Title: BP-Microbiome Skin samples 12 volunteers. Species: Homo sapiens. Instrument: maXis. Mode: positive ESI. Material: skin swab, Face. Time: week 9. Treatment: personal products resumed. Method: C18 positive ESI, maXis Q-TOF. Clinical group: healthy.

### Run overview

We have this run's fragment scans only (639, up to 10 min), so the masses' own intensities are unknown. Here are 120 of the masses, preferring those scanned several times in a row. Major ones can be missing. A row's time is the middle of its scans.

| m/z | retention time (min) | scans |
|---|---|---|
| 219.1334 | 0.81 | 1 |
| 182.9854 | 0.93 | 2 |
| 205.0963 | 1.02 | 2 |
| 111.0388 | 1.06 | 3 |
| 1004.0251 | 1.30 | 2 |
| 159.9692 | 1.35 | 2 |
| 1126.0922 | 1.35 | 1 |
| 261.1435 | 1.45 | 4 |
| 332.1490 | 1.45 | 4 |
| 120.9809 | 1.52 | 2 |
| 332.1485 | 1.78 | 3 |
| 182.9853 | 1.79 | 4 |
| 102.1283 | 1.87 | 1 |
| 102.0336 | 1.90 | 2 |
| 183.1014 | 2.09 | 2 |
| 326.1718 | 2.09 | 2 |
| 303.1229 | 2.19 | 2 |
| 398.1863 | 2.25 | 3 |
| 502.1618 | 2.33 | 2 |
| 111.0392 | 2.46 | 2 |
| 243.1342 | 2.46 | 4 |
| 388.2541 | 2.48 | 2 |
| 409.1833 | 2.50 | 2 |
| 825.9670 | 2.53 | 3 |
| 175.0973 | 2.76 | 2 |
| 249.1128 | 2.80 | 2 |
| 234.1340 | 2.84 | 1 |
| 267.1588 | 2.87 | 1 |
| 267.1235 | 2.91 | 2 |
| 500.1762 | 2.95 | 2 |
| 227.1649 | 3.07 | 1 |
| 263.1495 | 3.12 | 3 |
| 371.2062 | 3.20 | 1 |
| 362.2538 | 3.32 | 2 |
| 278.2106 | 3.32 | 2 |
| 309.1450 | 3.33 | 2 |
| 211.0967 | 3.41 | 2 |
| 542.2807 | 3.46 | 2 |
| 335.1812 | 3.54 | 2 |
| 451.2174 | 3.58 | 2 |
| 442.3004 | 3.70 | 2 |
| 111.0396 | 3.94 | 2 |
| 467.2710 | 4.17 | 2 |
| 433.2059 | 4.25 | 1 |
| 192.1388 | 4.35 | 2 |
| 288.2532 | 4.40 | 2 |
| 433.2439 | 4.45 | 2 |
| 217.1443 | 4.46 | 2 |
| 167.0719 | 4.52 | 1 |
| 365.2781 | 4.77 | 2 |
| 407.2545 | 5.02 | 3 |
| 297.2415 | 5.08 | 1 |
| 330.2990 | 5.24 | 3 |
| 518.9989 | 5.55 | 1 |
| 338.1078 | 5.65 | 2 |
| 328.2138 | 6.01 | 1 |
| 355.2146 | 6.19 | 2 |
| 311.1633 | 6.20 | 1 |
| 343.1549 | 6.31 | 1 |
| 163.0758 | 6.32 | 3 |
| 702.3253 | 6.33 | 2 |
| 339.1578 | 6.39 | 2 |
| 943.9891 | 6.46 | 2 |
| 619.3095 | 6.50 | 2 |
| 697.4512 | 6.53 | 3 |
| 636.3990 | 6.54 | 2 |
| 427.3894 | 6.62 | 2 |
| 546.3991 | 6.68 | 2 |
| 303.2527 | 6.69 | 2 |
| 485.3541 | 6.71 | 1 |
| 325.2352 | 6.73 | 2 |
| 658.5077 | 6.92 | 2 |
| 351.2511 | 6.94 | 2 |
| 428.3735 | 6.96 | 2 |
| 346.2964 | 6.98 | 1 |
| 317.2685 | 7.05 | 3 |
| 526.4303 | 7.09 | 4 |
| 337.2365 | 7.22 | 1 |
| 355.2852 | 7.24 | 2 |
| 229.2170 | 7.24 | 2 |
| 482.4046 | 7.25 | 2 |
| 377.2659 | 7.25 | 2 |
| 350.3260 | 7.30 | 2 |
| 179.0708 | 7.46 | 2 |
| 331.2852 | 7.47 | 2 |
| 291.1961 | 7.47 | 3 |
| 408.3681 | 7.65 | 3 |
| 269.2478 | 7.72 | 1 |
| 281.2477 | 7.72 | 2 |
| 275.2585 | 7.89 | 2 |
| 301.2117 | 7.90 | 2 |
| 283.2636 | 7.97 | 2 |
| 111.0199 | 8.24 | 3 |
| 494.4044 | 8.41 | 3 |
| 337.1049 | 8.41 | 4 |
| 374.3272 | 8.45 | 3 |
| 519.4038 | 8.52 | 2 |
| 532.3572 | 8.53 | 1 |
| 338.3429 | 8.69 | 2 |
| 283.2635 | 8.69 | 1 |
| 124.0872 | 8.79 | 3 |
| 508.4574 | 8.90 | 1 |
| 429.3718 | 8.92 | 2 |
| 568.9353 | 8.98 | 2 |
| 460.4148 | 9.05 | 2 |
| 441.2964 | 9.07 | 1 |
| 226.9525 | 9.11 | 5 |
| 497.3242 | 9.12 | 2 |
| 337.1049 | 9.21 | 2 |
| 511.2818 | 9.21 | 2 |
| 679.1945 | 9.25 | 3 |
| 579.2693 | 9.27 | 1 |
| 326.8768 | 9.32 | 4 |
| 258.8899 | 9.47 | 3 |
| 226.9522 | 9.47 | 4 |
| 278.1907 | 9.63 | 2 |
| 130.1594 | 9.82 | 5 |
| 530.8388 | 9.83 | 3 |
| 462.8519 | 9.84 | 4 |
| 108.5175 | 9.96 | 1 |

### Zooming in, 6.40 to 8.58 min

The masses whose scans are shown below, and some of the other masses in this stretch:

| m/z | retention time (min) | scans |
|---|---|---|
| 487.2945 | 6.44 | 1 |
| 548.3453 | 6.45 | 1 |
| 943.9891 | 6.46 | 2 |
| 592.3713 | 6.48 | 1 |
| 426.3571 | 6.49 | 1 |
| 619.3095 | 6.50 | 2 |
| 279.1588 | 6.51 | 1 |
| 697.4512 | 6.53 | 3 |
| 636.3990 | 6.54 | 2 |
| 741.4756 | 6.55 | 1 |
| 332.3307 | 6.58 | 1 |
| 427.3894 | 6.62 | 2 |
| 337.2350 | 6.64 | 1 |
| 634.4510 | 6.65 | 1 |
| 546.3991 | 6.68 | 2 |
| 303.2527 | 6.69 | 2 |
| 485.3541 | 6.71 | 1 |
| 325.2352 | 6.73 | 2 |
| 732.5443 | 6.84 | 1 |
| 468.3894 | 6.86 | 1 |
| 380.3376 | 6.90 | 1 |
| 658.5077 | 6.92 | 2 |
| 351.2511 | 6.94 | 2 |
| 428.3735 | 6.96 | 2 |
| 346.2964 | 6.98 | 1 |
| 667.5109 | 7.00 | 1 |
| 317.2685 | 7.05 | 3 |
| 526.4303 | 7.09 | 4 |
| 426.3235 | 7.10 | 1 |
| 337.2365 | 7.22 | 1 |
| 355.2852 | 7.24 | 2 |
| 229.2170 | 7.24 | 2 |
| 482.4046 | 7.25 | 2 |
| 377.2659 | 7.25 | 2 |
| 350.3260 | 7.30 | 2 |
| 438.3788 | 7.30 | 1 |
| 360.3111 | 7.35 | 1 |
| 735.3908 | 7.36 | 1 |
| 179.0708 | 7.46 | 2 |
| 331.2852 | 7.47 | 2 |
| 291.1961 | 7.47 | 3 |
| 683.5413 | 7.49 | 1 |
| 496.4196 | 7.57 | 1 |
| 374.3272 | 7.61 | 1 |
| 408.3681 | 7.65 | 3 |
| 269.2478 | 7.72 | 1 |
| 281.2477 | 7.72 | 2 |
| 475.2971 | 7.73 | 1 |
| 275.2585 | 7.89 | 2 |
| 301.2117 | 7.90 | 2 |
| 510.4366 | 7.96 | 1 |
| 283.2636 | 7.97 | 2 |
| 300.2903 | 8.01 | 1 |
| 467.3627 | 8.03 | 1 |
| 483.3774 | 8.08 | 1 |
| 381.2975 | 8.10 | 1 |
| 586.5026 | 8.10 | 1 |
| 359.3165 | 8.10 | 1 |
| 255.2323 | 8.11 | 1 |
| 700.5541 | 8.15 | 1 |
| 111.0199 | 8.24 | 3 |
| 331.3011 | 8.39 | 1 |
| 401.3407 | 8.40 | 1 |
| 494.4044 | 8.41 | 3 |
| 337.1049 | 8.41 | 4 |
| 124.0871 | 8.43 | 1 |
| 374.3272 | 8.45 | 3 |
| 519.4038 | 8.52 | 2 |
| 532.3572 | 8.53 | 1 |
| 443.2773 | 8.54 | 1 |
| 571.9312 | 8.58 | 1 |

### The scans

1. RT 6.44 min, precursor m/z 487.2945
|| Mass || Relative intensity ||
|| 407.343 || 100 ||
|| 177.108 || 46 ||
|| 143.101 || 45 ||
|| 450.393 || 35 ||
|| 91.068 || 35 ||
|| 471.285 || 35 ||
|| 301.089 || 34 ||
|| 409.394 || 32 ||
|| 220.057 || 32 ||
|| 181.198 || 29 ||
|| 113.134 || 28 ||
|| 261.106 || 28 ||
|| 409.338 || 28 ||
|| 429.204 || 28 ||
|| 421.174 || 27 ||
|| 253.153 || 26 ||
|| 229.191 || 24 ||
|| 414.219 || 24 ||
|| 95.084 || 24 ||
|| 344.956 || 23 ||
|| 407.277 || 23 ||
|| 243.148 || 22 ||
Ion formula probably C22H47O9S+. Another ion of the same compound would help confirm this. Some main peaks are unassigned, so the spectrum may be mixed.

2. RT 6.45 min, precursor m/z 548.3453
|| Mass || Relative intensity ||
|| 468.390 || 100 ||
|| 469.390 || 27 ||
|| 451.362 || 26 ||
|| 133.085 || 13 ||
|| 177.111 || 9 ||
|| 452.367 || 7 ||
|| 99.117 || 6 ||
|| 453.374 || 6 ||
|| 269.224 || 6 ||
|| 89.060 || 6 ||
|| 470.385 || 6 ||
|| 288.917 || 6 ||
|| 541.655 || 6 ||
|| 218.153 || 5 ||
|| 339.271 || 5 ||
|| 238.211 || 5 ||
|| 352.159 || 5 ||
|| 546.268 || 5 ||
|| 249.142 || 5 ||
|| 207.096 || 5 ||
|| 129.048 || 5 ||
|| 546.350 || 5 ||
Ion formula probably C24H54NO10S+. A better scan would help confirm this.

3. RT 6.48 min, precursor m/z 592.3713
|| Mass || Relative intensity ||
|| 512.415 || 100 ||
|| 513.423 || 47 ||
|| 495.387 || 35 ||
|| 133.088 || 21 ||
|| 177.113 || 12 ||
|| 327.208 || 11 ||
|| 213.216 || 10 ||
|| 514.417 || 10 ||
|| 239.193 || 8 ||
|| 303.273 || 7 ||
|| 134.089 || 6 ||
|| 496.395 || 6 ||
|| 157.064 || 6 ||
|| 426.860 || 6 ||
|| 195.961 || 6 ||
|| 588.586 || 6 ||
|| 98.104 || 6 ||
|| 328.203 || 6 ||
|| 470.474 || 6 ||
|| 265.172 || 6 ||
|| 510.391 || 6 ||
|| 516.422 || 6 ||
Ion formula probably C26H58NO11S+. A better scan would help confirm this.

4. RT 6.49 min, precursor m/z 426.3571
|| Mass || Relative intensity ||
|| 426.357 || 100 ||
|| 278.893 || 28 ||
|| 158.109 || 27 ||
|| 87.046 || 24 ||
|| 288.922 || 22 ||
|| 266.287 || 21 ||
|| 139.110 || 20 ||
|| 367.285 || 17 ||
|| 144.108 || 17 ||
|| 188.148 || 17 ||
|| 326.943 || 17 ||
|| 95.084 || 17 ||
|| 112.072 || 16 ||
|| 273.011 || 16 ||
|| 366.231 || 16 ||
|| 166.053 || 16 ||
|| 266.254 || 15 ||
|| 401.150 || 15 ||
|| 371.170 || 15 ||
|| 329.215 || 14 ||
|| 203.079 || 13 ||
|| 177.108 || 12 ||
Ion formula probably C25H48NO4+. A better scan would help confirm this. Some main peaks are unassigned, so the spectrum may be mixed.

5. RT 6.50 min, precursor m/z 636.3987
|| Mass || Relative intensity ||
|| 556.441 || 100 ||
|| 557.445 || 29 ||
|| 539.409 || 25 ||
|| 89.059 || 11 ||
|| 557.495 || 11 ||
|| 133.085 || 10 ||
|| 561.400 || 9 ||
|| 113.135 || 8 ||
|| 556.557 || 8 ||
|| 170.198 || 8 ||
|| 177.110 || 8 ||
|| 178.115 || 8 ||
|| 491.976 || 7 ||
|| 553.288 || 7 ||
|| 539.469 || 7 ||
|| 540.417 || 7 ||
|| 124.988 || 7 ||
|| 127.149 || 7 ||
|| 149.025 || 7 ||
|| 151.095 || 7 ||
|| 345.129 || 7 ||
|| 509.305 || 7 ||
Ion formula probably C28H62NO12S+. A better scan would help confirm this.

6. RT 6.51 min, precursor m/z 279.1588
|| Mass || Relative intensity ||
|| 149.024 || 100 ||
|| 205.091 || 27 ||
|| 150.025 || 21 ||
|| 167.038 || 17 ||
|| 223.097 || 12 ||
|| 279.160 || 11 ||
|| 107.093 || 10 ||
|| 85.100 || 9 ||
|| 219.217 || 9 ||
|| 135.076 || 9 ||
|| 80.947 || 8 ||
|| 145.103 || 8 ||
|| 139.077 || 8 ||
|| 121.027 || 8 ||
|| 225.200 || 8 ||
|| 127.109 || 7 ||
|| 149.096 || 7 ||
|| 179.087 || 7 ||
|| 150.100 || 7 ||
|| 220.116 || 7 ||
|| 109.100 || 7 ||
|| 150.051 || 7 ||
Ion C16H23O4+, likely [M+H]+ of C16H22O4; structure open. Confidence 0.90.
Peak assignments: 85.100 C6H13+; 109.100 C8H13+; 149.024 C8H5O3+; 149.096 C10H13O+; 223.097 C12H15O4+ (C4H8 lost); 279.160 C16H23O4+ precursor
Possible structures for C16H22O4 [M+H]+ (probability): Dibutyl phthalate, CCCCOC(=O)c1ccccc1C(=O)OCCCC 6%; Diisobutyl phthalate, CC(C)COC(=O)c1ccccc1C(=O)OCC(C)C 5%; Dibutyl terephthalate, CCCCOC(=O)c1ccc(C(=O)OCCCC)cc1 4%; none of these 85%

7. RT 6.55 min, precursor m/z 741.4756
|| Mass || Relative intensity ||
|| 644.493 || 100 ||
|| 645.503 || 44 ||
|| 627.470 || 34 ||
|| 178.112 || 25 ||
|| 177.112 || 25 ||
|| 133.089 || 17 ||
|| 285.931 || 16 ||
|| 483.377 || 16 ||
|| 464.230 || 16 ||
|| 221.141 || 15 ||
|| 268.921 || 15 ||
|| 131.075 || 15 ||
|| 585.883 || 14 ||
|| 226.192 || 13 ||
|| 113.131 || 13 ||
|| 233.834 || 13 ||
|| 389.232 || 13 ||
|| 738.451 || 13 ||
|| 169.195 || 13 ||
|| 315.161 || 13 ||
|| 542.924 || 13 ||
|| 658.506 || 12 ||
Fragments with one fitting formula: 169.195 C12H25+, 113.131 C8H17+. No confident formula. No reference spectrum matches.

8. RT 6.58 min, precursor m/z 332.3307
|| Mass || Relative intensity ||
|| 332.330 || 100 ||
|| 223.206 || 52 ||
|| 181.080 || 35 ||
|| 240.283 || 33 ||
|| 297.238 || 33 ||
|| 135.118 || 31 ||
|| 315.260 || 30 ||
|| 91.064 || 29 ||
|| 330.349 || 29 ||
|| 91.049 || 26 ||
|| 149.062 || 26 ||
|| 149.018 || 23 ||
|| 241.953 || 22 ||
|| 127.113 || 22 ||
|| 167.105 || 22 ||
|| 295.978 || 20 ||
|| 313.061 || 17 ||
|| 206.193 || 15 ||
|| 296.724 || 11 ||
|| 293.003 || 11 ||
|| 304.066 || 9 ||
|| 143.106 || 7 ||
Ion formula probably C23H42N+. A better scan would help confirm this. Some main peaks are unassigned, so the spectrum may be mixed.

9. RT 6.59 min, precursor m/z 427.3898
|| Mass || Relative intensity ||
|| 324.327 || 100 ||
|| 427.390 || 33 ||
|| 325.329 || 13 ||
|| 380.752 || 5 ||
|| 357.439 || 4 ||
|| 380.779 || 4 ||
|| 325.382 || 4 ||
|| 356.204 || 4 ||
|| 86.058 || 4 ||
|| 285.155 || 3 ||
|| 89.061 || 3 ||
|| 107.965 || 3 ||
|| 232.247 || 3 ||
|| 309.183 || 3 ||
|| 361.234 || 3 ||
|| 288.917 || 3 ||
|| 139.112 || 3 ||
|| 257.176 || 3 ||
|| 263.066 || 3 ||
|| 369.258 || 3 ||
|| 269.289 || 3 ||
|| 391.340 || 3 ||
Ion formula probably C25H51N2O3+. Confidence 0.57.
Peak assignments: 324.327 C21H42NO+; 427.390 C25H51N2O3+ precursor
Possible structures for C25H50N2O3 [M+H]+ (probability): carboxymethyl-dimethyl-[3-(octadecanoylamino)propyl]azanium, CCCCCCCCCCCCCCCCCC(=O)NCCC[N+](C)(C)CC(=O)[O-] 38%; CC(C)CCCCCCCCCCCCCCC(=O)NCCC[N+](C)(C)CC(=O)[O-] 3%; none of these 59%

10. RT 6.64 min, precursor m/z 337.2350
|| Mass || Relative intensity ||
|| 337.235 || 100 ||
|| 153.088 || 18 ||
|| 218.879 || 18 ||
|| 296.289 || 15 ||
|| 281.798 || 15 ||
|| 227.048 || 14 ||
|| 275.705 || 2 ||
Ion formula C18H34NaO4+; adduct and structure open. Another ion of the same compound would help confirm this.

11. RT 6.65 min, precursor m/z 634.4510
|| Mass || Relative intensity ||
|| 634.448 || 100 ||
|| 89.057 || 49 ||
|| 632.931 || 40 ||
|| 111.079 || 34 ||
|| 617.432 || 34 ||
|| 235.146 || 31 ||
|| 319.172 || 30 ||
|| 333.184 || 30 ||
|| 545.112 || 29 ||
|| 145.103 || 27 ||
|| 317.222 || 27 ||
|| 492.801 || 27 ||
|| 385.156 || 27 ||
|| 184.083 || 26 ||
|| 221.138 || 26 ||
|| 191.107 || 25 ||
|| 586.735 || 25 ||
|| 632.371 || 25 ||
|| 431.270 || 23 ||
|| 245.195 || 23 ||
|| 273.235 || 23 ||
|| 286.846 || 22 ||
Ion formula C33H64NO10+; adduct and structure open. A better scan would help confirm this.

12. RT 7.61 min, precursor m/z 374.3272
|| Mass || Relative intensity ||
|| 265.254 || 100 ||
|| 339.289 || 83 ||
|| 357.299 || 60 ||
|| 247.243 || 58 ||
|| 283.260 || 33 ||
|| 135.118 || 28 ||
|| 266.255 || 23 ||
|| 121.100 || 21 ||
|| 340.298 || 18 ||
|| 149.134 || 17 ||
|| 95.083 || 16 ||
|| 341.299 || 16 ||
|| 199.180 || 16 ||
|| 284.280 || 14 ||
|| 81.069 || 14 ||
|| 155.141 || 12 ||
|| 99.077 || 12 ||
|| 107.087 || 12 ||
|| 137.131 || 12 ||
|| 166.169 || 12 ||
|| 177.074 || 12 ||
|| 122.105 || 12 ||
Probably MG 18:1, C21H40O4, as [M+NH4]+. Confidence 0.87.
Peak assignments: 81.069 C6H9+; 107.087 C8H11+; 121.100 C9H13+; 137.131 C10H17+; 155.141 C10H19O+; 247.243 C18H31+; 265.254 C18H33O+; 339.289 C21H39O3+ (H2O + NH3 lost); 357.299 C21H41O4+ (NH3 lost)

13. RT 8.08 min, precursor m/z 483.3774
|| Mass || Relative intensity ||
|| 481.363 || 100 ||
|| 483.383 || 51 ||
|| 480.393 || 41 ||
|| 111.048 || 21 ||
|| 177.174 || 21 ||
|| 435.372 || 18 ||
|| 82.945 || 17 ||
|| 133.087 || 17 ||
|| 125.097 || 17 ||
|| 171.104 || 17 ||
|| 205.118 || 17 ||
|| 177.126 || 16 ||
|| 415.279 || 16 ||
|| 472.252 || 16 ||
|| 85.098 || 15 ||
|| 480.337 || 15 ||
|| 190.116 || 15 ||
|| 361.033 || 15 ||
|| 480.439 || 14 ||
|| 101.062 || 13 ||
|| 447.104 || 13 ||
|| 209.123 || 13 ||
Losses from the precursor: CH4S to 435.372. Fragments with one fitting formula: 125.097 C8H13O+. No confident formula. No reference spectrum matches.

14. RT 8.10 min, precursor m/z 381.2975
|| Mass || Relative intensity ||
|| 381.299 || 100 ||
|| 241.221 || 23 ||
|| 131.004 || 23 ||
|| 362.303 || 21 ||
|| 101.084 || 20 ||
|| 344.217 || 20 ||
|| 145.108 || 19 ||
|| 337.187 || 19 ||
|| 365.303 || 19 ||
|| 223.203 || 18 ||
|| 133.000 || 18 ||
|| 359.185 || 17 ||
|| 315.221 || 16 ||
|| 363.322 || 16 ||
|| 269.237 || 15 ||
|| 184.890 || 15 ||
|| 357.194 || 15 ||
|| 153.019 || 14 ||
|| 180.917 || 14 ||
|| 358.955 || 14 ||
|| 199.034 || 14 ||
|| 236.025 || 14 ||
Ion formula C21H42NaO4+; adduct and structure open. Another ion of the same compound would help confirm this. Some main peaks are unassigned, so the spectrum may be mixed.

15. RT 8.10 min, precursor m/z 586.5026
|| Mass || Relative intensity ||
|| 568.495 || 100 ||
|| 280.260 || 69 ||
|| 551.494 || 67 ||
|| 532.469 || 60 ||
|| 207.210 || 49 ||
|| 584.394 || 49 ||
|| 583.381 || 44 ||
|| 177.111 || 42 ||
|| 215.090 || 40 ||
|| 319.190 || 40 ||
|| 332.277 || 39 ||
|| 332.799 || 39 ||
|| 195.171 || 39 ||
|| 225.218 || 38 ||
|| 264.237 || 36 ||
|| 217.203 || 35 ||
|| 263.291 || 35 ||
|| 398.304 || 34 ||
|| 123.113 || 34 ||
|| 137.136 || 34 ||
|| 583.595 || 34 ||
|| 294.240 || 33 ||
Ion formula probably C34H68NO6+. Some main peaks are unassigned, so the spectrum may be mixed.

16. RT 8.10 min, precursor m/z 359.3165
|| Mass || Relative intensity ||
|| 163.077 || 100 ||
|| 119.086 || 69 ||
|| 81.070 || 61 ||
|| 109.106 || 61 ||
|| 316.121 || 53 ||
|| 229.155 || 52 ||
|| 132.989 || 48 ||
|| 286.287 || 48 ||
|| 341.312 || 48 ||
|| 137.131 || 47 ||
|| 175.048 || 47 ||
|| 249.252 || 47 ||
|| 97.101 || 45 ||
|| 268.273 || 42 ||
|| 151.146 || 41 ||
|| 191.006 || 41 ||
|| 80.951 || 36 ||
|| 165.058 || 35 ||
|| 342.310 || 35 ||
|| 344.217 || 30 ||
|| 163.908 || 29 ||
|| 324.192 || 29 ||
Ion formula C21H43O4+; adduct and structure open. A better scan would help confirm this. Some main peaks are unassigned, so the spectrum may be mixed.

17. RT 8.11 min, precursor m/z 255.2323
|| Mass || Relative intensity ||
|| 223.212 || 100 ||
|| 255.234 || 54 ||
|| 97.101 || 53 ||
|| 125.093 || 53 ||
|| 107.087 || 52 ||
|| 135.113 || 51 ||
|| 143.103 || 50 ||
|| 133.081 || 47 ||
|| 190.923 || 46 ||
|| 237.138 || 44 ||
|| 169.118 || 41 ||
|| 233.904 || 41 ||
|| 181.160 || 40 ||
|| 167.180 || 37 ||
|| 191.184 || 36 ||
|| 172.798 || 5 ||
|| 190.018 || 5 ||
Fragments with one fitting formula: 167.180 C12H23+, 97.101 C7H13+. No confident formula. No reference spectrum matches.

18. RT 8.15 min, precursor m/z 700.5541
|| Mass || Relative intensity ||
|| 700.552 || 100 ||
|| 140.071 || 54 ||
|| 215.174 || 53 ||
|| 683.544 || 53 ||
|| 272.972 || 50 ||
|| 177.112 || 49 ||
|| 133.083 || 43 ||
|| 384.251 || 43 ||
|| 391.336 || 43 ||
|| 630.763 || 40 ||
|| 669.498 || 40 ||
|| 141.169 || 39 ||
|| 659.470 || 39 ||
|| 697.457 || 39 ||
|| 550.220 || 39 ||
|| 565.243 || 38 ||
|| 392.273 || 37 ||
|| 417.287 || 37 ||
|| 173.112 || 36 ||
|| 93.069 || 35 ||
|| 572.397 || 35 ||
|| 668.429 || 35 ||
Ion formula probably C36H78NO11+. A better scan would help confirm this. Some main peaks are unassigned, so the spectrum may be mixed.

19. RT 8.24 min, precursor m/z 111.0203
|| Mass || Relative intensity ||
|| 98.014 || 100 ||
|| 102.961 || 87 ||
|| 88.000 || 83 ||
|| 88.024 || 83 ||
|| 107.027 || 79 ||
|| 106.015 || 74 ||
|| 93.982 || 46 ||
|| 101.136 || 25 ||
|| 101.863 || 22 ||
Ion formula probably C2H8O3P+. A better scan would help confirm this.

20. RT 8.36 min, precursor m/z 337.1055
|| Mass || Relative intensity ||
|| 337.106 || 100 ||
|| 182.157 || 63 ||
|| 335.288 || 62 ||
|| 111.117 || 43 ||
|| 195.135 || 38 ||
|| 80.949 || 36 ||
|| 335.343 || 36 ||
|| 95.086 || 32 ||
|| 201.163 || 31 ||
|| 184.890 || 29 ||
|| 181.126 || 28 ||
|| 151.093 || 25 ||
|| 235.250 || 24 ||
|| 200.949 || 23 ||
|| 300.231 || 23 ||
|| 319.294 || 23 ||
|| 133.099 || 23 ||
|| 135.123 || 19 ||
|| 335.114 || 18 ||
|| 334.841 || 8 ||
Ion formula probably C18H18NaO5+. This spectrum alone may not be enough to confirm it. Some main peaks are unassigned, so the spectrum may be mixed.

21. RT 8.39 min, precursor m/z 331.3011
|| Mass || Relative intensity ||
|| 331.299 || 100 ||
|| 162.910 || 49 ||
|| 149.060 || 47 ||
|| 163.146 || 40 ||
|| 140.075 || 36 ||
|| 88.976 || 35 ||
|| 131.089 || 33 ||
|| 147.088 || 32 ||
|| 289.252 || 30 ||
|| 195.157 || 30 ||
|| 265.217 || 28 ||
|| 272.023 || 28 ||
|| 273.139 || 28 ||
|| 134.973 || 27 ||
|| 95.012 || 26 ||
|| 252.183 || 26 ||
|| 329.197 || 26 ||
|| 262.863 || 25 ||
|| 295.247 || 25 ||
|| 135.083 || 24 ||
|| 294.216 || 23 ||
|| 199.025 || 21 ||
Losses from the precursor: C3H6 to 289.252. No confident formula. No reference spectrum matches.

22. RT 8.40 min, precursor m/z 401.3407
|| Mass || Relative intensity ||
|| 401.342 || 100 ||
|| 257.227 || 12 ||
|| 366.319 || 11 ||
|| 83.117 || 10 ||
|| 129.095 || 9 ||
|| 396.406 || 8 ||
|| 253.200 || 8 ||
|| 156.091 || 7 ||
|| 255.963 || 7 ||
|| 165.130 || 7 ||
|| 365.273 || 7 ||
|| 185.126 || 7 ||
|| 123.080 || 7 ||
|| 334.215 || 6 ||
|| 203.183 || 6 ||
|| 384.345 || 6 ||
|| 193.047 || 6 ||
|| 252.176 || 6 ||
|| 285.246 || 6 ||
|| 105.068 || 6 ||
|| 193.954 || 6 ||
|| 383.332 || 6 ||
Ion formula probably C27H45O2+.

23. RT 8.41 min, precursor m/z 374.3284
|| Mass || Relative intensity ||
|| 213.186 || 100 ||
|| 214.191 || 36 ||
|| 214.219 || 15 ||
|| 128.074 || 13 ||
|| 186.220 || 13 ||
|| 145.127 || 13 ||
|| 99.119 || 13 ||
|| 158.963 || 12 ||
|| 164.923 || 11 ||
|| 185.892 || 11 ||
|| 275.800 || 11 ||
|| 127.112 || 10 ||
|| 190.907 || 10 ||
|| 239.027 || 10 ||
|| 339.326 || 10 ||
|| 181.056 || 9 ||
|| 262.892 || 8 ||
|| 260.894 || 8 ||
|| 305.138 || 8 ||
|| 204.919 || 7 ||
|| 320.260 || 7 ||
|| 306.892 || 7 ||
Ion formula probably C21H44NO4+. A better scan would help confirm this. Confidence 0.78.
Peak assignments: 127.112 C8H15O+; 186.220 C12H28N+; 213.186 C13H25O2+

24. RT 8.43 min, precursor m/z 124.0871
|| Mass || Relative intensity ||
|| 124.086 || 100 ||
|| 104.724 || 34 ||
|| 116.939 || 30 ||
Ion formula C6H10N3+; adduct and structure open. A better scan would help confirm this.

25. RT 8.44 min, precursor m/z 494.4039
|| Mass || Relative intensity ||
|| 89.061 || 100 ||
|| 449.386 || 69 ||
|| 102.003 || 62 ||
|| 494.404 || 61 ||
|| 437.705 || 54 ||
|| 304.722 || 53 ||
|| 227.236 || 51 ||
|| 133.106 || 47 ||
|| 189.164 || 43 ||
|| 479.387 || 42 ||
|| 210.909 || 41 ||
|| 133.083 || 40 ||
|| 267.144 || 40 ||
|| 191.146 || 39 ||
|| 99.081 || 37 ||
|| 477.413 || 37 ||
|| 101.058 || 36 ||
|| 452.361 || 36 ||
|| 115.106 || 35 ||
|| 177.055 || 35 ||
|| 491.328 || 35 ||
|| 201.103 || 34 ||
Ion formula probably C26H56NO7+. This spectrum alone may not be enough to confirm it. Some main peaks are unassigned, so the spectrum may be mixed.

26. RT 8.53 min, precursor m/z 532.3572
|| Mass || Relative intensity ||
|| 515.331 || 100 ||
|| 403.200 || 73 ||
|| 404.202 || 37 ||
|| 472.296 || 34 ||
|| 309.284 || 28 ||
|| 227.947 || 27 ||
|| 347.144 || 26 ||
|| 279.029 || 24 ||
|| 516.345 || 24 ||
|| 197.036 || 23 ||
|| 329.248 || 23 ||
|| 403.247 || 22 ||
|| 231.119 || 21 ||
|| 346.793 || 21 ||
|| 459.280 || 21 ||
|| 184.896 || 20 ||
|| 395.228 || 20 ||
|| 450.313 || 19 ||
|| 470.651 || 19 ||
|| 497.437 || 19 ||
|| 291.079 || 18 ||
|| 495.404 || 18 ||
Losses from the precursor: NH3 to 515.331. No confident formula. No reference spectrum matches.

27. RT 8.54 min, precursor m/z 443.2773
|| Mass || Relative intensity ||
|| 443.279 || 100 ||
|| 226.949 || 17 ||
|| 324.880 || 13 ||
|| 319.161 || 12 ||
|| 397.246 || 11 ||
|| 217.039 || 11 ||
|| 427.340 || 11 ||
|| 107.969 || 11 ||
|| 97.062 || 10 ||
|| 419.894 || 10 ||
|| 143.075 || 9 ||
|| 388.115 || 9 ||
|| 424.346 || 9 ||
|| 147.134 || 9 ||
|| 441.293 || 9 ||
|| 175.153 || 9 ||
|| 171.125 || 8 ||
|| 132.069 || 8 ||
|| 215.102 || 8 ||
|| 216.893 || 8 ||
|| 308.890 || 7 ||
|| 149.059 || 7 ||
Ion formula probably C25H40NaO5+. Another ion of the same compound would help confirm this.

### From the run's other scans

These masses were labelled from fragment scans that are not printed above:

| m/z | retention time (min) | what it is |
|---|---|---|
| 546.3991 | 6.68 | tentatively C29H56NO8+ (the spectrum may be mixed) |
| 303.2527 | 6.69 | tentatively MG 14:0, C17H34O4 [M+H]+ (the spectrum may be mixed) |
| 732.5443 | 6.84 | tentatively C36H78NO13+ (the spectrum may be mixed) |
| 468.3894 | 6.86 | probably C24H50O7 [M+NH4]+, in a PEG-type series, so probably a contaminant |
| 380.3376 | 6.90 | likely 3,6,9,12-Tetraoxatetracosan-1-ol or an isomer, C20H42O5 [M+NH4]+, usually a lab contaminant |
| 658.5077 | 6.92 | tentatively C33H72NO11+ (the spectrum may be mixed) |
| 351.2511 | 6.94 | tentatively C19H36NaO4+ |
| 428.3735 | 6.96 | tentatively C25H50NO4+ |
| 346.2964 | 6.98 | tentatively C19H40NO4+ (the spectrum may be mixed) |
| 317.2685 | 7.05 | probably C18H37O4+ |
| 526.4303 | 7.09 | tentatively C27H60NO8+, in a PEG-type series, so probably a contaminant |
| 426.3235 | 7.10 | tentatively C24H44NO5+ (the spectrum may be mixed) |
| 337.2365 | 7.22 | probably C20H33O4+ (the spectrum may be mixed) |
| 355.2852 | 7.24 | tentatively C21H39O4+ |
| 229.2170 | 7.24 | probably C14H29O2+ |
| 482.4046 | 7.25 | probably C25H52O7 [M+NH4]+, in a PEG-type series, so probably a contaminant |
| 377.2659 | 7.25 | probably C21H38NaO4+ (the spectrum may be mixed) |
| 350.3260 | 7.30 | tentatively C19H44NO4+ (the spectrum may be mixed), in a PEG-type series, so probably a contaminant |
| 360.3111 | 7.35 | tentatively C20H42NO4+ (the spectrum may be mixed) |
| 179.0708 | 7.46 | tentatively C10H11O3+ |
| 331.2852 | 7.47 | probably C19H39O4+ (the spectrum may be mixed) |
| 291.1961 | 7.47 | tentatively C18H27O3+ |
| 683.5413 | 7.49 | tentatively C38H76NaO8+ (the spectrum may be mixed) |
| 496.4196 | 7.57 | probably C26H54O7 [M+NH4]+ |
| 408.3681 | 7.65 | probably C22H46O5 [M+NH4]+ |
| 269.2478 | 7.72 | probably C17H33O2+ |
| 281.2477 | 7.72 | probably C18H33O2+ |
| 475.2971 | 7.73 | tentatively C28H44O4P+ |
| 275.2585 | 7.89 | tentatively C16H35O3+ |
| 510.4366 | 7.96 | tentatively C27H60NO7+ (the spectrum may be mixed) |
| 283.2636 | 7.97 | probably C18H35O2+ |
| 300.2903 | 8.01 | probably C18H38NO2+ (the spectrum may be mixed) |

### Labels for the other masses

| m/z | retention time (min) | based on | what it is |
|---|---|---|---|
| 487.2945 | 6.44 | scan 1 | tentatively C22H47O9S+ (the spectrum may be mixed) |
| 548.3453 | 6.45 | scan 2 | tentatively C24H54NO10S+ |
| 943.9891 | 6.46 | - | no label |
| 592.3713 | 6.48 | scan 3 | tentatively C26H58NO11S+ |
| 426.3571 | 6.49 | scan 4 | tentatively C25H48NO4+ (the spectrum may be mixed) |
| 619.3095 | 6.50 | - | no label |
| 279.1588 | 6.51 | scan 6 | probably C16H22O4 [M+H]+ |
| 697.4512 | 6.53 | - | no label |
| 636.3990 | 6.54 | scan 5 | tentatively C28H62NO12S+ |
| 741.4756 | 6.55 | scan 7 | no label |
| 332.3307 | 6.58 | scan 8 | tentatively C23H42N+ (the spectrum may be mixed) |
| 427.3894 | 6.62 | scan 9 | tentatively C25H51N2O3+ |
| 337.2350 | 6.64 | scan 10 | probably C18H34NaO4+ |
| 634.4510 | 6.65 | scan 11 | probably C33H64NO10+ |
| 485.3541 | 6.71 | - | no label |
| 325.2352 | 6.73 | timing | probably [M+Na]+ of the molecule that gives 303.2527 (tentatively MG 14:0) |
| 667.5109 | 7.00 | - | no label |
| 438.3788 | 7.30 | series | probably an ethoxylated polymer, in a series with steps of C2H4O |
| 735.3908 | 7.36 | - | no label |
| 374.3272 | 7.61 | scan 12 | likely MG 18:1, C21H40O4 [M+NH4]+ |
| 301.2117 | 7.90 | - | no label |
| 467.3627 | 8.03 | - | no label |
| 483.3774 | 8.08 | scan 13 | no label |
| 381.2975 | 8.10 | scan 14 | probably C21H42NaO4+ (the spectrum may be mixed) |
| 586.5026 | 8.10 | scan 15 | tentatively C34H68NO6+ (the spectrum may be mixed) |
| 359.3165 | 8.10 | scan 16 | probably C21H43O4+ (the spectrum may be mixed) |
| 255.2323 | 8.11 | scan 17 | no label |
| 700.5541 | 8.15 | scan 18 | tentatively C36H78NO11+ (the spectrum may be mixed) |
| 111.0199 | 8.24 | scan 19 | tentatively C2H8O3P+ |
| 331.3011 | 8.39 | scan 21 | no label |
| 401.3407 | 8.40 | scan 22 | tentatively C27H45O2+ |
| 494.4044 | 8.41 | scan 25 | tentatively C26H56NO7+ (the spectrum may be mixed) |
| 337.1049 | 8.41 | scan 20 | tentatively C18H18NaO5+ (the spectrum may be mixed) |
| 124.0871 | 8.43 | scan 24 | probably C6H10N3+ |
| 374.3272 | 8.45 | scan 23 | tentatively C21H44NO4+ |
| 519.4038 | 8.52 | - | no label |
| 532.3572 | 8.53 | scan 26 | no label |
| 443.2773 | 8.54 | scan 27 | tentatively C25H40NaO5+ |
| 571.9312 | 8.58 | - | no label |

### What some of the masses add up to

- At 6.69 min, 2 masses probably come from one molecule, tentatively MG 14:0 (C17H34O4): 303.2527 [M+H]+ and 325.2352 [M+Na]+.